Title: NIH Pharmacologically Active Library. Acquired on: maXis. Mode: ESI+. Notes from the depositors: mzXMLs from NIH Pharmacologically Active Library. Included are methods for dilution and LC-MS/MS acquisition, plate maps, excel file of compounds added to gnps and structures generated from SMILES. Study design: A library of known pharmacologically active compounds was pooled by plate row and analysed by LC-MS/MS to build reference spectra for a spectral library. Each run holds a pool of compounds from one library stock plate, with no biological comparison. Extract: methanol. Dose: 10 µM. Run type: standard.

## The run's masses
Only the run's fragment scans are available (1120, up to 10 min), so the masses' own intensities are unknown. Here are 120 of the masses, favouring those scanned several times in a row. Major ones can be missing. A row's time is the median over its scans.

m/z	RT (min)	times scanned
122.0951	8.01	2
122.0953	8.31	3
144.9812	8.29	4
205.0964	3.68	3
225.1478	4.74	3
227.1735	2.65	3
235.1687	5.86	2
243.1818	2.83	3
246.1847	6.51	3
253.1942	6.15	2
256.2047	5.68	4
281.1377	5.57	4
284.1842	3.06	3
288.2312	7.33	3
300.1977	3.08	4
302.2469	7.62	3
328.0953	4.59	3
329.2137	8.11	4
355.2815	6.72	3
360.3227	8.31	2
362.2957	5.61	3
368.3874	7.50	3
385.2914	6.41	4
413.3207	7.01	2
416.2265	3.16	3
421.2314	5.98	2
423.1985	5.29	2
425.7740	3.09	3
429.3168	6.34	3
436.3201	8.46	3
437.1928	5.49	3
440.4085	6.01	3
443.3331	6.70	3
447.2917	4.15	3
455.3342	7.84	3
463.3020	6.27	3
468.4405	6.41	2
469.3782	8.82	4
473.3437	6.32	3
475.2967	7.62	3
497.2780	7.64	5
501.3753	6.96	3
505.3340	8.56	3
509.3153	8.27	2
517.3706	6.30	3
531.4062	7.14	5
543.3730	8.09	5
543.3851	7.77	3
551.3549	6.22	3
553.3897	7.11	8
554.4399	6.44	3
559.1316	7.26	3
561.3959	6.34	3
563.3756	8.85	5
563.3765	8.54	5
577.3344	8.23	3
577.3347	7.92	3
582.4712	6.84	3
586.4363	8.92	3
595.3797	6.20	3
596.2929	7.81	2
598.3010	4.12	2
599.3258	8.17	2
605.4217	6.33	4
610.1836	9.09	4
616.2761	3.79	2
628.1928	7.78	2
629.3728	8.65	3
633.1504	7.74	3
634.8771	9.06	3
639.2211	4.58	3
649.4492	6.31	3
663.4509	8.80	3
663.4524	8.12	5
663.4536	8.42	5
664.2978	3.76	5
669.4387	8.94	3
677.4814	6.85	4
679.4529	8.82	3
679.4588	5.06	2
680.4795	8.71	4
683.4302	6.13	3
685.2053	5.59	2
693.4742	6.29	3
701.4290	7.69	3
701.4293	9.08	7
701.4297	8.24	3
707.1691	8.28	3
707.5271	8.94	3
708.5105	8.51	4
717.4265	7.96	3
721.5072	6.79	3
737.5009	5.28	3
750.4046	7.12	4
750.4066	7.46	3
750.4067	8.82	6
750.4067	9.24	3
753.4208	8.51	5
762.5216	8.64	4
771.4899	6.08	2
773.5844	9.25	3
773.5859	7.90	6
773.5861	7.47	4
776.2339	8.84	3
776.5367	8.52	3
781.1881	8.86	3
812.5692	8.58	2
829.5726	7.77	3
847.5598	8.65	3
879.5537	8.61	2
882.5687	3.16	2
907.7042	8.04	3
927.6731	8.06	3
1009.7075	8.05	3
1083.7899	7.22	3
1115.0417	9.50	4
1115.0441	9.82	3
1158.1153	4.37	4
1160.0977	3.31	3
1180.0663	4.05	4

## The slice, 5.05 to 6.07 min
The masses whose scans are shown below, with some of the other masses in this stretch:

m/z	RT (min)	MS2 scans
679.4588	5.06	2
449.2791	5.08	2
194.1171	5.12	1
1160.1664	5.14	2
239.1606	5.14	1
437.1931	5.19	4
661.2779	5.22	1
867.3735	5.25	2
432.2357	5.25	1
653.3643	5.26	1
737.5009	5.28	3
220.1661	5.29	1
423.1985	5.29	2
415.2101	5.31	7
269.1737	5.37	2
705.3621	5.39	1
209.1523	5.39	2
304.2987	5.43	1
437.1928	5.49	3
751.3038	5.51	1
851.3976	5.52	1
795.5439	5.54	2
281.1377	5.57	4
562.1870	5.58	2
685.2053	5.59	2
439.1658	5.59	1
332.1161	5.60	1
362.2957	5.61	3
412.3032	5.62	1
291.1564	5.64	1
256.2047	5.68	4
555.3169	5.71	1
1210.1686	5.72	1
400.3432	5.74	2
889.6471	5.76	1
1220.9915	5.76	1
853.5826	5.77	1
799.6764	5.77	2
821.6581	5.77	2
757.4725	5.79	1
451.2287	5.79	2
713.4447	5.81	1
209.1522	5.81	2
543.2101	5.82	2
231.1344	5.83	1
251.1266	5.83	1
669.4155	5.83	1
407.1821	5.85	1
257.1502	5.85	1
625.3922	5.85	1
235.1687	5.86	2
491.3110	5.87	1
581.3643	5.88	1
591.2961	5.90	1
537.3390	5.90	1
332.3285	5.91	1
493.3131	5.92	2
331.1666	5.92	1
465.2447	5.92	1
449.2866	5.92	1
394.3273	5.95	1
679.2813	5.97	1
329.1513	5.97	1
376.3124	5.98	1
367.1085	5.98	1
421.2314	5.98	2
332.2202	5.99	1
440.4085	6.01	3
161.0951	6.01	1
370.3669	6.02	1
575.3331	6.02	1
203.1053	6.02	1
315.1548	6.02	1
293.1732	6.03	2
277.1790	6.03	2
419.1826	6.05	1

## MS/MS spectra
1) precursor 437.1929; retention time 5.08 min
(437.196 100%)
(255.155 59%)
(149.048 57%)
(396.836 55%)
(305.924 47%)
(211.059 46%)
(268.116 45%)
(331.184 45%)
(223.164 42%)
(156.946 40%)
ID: Best ion formula, uncertain: C24H30NaO6+. Another ion of the same compound would help confirm this. Some main peaks are unassigned, so the spectrum may be mixed.

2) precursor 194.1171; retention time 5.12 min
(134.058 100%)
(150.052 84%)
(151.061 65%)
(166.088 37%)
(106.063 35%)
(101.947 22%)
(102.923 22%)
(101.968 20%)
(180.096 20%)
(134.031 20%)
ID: Assigned product ions: 134.058 C8H8NO+, 106.063 C7H8N+. [M+H]+ of C11H15NO2; a weak lead is Ethyl 4-(dimethylamino)benzoate, CCOC(=O)c1ccc(N(C)C)cc1 or something close to it. Some main peaks are unassigned, so the spectrum may be mixed.

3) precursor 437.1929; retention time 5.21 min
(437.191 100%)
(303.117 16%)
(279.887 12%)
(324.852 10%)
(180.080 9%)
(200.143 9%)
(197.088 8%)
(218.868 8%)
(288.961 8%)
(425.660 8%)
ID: Best ion formula, uncertain: C24H30NaO6+. Another ion of the same compound would help confirm this.

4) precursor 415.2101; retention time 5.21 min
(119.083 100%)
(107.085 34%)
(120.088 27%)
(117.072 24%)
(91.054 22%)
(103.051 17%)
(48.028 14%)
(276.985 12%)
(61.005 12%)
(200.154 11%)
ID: Assigned ions: 119.083 C9H11+, 107.085 C8H11+. Best ion formula, uncertain: C24H31O6+.

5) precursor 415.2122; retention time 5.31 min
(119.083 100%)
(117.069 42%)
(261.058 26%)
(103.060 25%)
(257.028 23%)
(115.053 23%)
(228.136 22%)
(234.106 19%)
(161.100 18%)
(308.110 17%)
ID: Best ion formula, uncertain: C22H32NaO6+. This scan alone may not settle the call.

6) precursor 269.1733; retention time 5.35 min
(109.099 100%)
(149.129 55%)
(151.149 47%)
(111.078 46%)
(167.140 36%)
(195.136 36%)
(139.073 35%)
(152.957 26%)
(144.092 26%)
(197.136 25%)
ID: Best ion formula, uncertain: C15H25O4+. This scan alone may not settle the call. Some main peaks are unassigned, so the spectrum may be mixed.

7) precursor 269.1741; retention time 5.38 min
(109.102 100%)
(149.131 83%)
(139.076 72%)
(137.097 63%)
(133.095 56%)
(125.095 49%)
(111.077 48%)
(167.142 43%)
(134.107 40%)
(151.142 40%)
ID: Peaks explained: 149.131 C11H17+, 109.102 C8H13+. Best ion formula, uncertain: C15H25O4+.

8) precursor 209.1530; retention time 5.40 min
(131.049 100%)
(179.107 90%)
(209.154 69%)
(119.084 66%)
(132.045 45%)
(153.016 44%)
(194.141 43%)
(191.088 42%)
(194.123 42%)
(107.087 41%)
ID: Fragment formulas: 179.107 C11H15O2+, 119.084 C9H11+. Best ion formula, uncertain: C13H21O2+. Some main peaks are unassigned, so the spectrum may be mixed.

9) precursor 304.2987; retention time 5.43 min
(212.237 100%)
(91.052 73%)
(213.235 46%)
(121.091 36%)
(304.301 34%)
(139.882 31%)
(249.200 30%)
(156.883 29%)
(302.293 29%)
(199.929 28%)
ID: Composition C21H38N+; not identified further. Some main peaks are unassigned, so the spectrum may be mixed.

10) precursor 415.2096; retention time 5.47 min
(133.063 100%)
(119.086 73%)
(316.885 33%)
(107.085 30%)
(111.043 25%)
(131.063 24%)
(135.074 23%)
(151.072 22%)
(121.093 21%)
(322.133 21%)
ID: Best ion formula, uncertain: C24H31O6+. This scan alone may not settle the call. Some main peaks are unassigned, so the spectrum may be mixed.

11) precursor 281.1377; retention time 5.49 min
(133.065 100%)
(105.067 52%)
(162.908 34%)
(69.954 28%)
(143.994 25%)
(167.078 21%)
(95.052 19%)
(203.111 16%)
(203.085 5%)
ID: Best ion formula, uncertain: C15H21O5+. Some main peaks are unassigned, so the spectrum may be mixed.

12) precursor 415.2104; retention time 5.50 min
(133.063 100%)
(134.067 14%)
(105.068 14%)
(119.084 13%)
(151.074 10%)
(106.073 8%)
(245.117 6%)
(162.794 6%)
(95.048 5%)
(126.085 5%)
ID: Ion C22H32NaO6+, likely [M+Na]+ of C22H32O6; structure open. This scan alone may not settle the call.
Candidates for C22H32O6 [M+Na]+, with the chance of each: CC(=O)OCC(=CC(=O)O)CCC1C(C=O)=CC(O)C2C(C)(C)CCCC12C 0.24; something else 0.76

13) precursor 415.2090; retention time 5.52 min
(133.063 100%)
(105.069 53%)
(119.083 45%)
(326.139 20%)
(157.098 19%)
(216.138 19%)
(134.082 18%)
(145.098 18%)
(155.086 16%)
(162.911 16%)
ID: Ion C22H32NaO6+, likely [M+Na]+ of C22H32O6; structure open. This scan alone may not settle the call.
Candidates for C22H32O6 [M+Na]+, with the chance of each: CC(=O)OCC(=CC(=O)O)CCC1C(C=O)=CC(O)C2C(C)(C)CCCC12C 0.24; something else 0.76

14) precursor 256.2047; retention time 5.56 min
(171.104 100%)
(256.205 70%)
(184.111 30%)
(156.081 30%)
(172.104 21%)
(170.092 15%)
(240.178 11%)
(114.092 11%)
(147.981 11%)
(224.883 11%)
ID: Fragment formulas: 184.111 C13H14N+, 156.081 C11H10N+. Best ion formula, uncertain: C18H26N+.

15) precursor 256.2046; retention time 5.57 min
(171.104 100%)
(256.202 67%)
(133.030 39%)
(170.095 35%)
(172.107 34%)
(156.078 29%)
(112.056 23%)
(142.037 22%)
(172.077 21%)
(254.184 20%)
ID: Best ion formula, uncertain: C18H26N+. This scan alone may not settle the call. Some main peaks are unassigned, so the spectrum may be mixed.

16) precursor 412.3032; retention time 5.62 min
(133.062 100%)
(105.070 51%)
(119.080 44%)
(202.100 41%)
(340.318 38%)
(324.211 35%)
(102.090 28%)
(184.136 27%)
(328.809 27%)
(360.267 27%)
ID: Best ion formula, uncertain: C23H42NO5+. This scan alone may not settle the call. Some main peaks are unassigned, so the spectrum may be mixed.

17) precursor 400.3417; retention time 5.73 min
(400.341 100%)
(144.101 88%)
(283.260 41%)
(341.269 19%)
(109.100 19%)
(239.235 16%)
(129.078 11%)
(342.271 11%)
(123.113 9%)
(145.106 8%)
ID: Best ion formula, uncertain: C23H46NO4+. This scan alone may not settle the call.

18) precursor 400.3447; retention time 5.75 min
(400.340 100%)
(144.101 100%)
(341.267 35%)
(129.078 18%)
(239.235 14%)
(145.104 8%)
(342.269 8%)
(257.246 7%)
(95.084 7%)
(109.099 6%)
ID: Assigned ions: 341.267 C20H37O4+, 239.235 C16H31O+, 144.101 C7H14NO2+. Composition C23H46NO4+; not identified further. Likely class: Fatty Acyls.

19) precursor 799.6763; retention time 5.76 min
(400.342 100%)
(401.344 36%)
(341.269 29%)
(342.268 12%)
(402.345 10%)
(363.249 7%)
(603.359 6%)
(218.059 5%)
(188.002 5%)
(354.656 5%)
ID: Assigned product ions: 400.342 C23H46NO4+, 341.269 C20H37O4+. Best ion formula, uncertain: C46H91N2O8+.

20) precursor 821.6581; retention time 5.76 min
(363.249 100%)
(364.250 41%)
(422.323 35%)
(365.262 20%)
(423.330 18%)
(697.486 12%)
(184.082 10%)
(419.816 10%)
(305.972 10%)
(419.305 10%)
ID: Likely the lipid CAR 16:0 (C23H45NO4, [2M+Na]+). Another ion of the same compound would help confirm this.

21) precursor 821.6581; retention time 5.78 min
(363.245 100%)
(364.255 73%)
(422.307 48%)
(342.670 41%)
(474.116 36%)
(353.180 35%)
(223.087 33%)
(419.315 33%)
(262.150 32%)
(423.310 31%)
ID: Likely the lipid CAR 16:0 (C23H45NO4, [2M+Na]+). Another ion of the same compound would help confirm this.

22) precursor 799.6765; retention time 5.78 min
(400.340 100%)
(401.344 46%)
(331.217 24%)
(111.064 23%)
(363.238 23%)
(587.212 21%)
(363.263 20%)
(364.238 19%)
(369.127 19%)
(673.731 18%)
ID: Elutes with scan 20, and together they fit one molecule, C23H45NO4, as [2M+Na]+ there and [2M+H]+ here. A weak lead: CAR 16:0, C23H45NO4, [2M+H]+. Another ion of the same compound would help confirm this.

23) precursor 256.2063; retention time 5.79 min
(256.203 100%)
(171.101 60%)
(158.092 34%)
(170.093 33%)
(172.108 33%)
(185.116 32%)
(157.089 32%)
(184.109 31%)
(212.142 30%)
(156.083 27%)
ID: Best ion formula, uncertain: C18H26N+. This scan alone may not settle the call. Some main peaks are unassigned, so the spectrum may be mixed.

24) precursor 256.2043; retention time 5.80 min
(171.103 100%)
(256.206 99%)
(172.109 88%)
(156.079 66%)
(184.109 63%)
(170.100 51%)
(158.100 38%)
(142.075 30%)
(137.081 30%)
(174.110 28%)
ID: Best ion formula, uncertain: C18H26N+. This scan alone may not settle the call. Some main peaks are unassigned, so the spectrum may be mixed.

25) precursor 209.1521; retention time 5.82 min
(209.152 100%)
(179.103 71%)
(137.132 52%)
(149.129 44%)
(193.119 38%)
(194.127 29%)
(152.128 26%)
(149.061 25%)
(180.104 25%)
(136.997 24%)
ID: Best ion formula, uncertain: C13H21O2+. This scan alone may not settle the call. Some main peaks are unassigned, so the spectrum may be mixed.

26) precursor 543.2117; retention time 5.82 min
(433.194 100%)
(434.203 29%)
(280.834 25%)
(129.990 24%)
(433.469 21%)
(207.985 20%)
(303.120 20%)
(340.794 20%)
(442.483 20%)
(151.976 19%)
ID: Best ion formula, uncertain: C28H37ClNaO7+. Another ion of the same compound would help confirm this.

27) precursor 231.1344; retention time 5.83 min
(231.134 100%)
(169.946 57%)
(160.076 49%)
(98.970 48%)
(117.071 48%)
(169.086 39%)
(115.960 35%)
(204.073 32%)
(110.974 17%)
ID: Best ion formula, uncertain: C13H20NaO2+. Another ion of the same compound would help confirm this. Some main peaks are unassigned, so the spectrum may be mixed.

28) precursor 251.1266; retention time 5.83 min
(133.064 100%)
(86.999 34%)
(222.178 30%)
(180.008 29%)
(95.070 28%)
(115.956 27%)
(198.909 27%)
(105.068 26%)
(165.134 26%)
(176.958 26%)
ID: Best ion formula, uncertain: C14H19O4+. This scan alone may not settle the call. Some main peaks are unassigned, so the spectrum may be mixed.

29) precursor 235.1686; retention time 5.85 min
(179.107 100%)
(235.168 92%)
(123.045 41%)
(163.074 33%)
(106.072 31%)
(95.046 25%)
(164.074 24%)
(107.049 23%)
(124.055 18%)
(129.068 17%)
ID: Peaks explained: 179.107 C11H15O2+, 123.045 C7H7O2+. Composition C15H23O2+; not identified further.

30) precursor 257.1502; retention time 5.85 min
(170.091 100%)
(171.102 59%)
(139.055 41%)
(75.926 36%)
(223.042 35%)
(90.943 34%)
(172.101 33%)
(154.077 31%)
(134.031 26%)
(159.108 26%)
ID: Composition C15H22NaO2+; not identified further. Another ion of the same compound would help confirm this. Some main peaks are unassigned, so the spectrum may be mixed.

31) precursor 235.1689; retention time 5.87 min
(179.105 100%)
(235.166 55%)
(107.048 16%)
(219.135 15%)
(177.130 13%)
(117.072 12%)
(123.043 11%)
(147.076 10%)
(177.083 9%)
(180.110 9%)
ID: Assigned product ions: 219.135 C14H19O2+, 179.105 C11H15O2+, 123.043 C7H7O2+, 107.048 C7H7O+. Composition C15H23O2+; not identified further.

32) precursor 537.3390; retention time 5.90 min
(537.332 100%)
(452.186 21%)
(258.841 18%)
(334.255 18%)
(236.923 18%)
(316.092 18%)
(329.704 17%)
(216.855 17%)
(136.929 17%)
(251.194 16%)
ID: Best ion formula, uncertain: C28H50NaO8+. This scan alone may not settle the call. Some main peaks are unassigned, so the spectrum may be mixed.

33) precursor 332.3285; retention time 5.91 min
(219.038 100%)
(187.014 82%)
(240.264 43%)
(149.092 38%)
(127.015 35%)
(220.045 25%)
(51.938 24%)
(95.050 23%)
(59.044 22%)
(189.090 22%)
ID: Best ion formula, uncertain: C23H42N+. This scan alone may not settle the call. Some main peaks are unassigned, so the spectrum may be mixed.

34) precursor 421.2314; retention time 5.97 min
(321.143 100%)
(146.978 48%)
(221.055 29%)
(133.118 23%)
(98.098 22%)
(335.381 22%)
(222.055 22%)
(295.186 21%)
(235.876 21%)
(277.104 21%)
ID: [M+Na]+ of C18H39O7P; best candidate, uncertain: Tri(butoxyethyl)phosphate, CCCCOCCOP(=O)(OCCOCCCC)OCCOCCCC. Some main peaks are unassigned, so the spectrum may be mixed.

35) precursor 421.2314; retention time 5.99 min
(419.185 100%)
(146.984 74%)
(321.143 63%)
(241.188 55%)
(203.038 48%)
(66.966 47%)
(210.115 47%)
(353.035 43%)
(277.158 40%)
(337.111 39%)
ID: Fragments: 321.143 C12H27NaO6P+, 277.158 C13H26O4P+, 146.984 C4H4O4P+. Best ion formula, uncertain: C18H39NaO7P+. Some main peaks are unassigned, so the spectrum may be mixed.

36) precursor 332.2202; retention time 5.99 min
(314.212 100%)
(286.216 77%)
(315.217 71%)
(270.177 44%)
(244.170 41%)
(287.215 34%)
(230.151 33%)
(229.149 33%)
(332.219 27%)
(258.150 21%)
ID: Assigned ions: 314.212 C20H28NO2+, 286.216 C19H28NO+, 258.150 C16H20NO2+, 244.170 C16H22NO+, 230.151 C15H20NO+. Best ion formula, uncertain: C20H30NO3+. Some main peaks are unassigned, so the spectrum may be mixed.

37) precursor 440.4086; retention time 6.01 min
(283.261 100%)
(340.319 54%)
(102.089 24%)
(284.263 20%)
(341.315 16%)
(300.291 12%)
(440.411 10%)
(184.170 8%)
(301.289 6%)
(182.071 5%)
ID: Peaks explained: 340.319 C21H42NO2+, 283.261 C18H35O2+. Ion C27H54NO3+, likely [M+H]+ of C27H53NO3; structure open.
Candidates for C27H53NO3 [M+H]+, with the chance of each: CCCCCCCCCCCCCCCC(=O)OCCN1C(C)(C)CC(O)CC1(C)C (in silico) 0.21; something else 0.79

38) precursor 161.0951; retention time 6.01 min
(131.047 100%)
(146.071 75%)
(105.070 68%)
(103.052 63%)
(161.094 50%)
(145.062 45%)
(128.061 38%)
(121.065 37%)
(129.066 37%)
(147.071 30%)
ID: Best ion formula, uncertain: C11H13O+. This scan alone may not settle the call.

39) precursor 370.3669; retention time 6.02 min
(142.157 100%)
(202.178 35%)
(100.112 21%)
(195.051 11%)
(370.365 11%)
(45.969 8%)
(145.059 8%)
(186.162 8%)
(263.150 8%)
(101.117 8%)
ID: Best ion formula, uncertain: C23H48NO2+. This scan alone may not settle the call.

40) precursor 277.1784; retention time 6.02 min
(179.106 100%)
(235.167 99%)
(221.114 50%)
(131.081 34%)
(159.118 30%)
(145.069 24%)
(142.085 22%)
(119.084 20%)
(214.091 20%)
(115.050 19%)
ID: Best ion formula, uncertain: C17H25O3+. This scan alone may not settle the call. Some main peaks are unassigned, so the spectrum may be mixed.

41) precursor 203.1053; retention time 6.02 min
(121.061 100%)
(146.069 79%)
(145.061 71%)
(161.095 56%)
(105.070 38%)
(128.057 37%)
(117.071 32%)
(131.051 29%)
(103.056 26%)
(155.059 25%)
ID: Best ion formula, uncertain: C13H15O2+. This scan alone may not settle the call. Some main peaks are unassigned, so the spectrum may be mixed.

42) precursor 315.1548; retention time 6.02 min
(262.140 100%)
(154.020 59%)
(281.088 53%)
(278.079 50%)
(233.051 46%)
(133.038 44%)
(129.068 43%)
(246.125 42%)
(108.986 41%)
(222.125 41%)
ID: Best ion formula, uncertain: C17H24NaO4+. Another ion of the same compound would help confirm this. Some main peaks are unassigned, so the spectrum may be mixed.

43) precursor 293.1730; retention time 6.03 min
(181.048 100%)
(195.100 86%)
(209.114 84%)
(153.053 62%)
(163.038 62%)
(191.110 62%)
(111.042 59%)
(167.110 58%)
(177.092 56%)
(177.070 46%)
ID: Best ion formula, uncertain: C17H25O4+. This scan alone may not settle the call. Some main peaks are unassigned, so the spectrum may be mixed.

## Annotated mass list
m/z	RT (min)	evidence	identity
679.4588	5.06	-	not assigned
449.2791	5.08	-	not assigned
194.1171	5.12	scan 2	tentatively Ethyl 4-(dimethylamino)benzoate or an isomer, C11H15NO2 [M+H]+ (the spectrum may be mixed)
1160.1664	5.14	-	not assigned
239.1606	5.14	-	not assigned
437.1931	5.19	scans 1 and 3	tentatively C24H30NaO6+ (the spectrum may be mixed)
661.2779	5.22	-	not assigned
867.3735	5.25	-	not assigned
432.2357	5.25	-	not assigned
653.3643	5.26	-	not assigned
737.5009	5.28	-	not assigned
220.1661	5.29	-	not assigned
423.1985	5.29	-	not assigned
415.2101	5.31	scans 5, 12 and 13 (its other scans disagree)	probably C22H32O6 [M+Na]+
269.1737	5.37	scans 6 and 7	tentatively C15H25O4+ (the spectrum may be mixed)
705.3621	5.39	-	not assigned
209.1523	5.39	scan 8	tentatively C13H21O2+ (the spectrum may be mixed)
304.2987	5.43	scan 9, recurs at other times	probably C21H38N+ (the spectrum may be mixed) (perhaps background, or a peak's tail)
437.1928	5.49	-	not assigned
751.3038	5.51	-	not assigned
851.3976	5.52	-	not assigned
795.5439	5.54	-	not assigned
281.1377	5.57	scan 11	tentatively C15H21O5+ (the spectrum may be mixed)
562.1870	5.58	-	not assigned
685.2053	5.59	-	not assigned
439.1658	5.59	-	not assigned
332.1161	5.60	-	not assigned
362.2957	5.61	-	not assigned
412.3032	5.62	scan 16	tentatively C23H42NO5+ (the spectrum may be mixed)
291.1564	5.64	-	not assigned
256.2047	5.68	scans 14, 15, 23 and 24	tentatively C18H26N+
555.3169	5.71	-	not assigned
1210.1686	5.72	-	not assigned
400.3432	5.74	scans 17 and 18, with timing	probably [M+H]+ of the molecule that gives 821.6581 (likely CAR 16:0)
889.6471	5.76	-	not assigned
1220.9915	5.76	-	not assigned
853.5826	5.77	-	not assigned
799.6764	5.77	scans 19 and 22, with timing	probably [2M+H]+ of the molecule that gives 821.6581 (likely CAR 16:0)
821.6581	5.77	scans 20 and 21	likely CAR 16:0, C23H45NO4 [2M+Na]+
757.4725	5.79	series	likely a PEG-type polymer or detergent, in a series 44.026 Da apart in neutral mass
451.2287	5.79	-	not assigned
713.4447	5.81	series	likely a PEG-type polymer or detergent, in a series 44.026 Da apart in neutral mass
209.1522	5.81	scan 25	tentatively C13H21O2+ (the spectrum may be mixed)
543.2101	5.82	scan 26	tentatively C28H37ClNaO7+
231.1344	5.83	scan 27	tentatively C13H20NaO2+ (the spectrum may be mixed)
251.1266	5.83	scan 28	tentatively C14H19O4+ (the spectrum may be mixed)
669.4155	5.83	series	likely a PEG-type polymer or detergent, in a series 44.026 Da apart in neutral mass
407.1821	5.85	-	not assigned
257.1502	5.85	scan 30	probably C15H22NaO2+ (the spectrum may be mixed)
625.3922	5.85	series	likely a PEG-type polymer or detergent, in a series 44.026 Da apart in neutral mass
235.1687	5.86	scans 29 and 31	probably C15H23O2+
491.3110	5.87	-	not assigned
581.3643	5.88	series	likely a PEG-type polymer or detergent, in a series 44.026 Da apart in neutral mass
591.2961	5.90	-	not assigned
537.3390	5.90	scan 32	tentatively C28H50NaO8+ (the spectrum may be mixed), in a PEG-type series, so probably a contaminant
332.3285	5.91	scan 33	tentatively C23H42N+ (the spectrum may be mixed)
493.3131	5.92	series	likely a PEG-type polymer or detergent, in a series 44.026 Da apart in neutral mass
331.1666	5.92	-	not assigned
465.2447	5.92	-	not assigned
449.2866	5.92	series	likely a PEG-type polymer or detergent, in a series 44.026 Da apart in neutral mass
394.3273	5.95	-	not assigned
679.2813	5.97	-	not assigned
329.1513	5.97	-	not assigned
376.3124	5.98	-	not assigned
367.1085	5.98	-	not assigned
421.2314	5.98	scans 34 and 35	tentatively Tri(butoxyethyl)phosphate, C18H39O7P [M+Na]+ (the spectrum may be mixed), usually a lab contaminant
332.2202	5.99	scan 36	tentatively C20H30NO3+ (the spectrum may be mixed)
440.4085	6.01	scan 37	probably C27H53NO3 [M+H]+
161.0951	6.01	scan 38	tentatively C11H13O+
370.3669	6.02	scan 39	tentatively C23H48NO2+
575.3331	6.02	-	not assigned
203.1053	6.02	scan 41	tentatively C13H15O2+ (the spectrum may be mixed)
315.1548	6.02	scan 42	tentatively C17H24NaO4+ (the spectrum may be mixed)
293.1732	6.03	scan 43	tentatively C17H25O4+ (the spectrum may be mixed)
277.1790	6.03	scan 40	tentatively C17H25O3+ (the spectrum may be mixed)
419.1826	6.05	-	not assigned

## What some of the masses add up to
- At 5.77 min, 3 masses probably come from one molecule, likely CAR 16:0 (C23H45NO4): 821.6581 [2M+Na]+, 400.3432 [M+H]+ and 799.6764 [2M+H]+.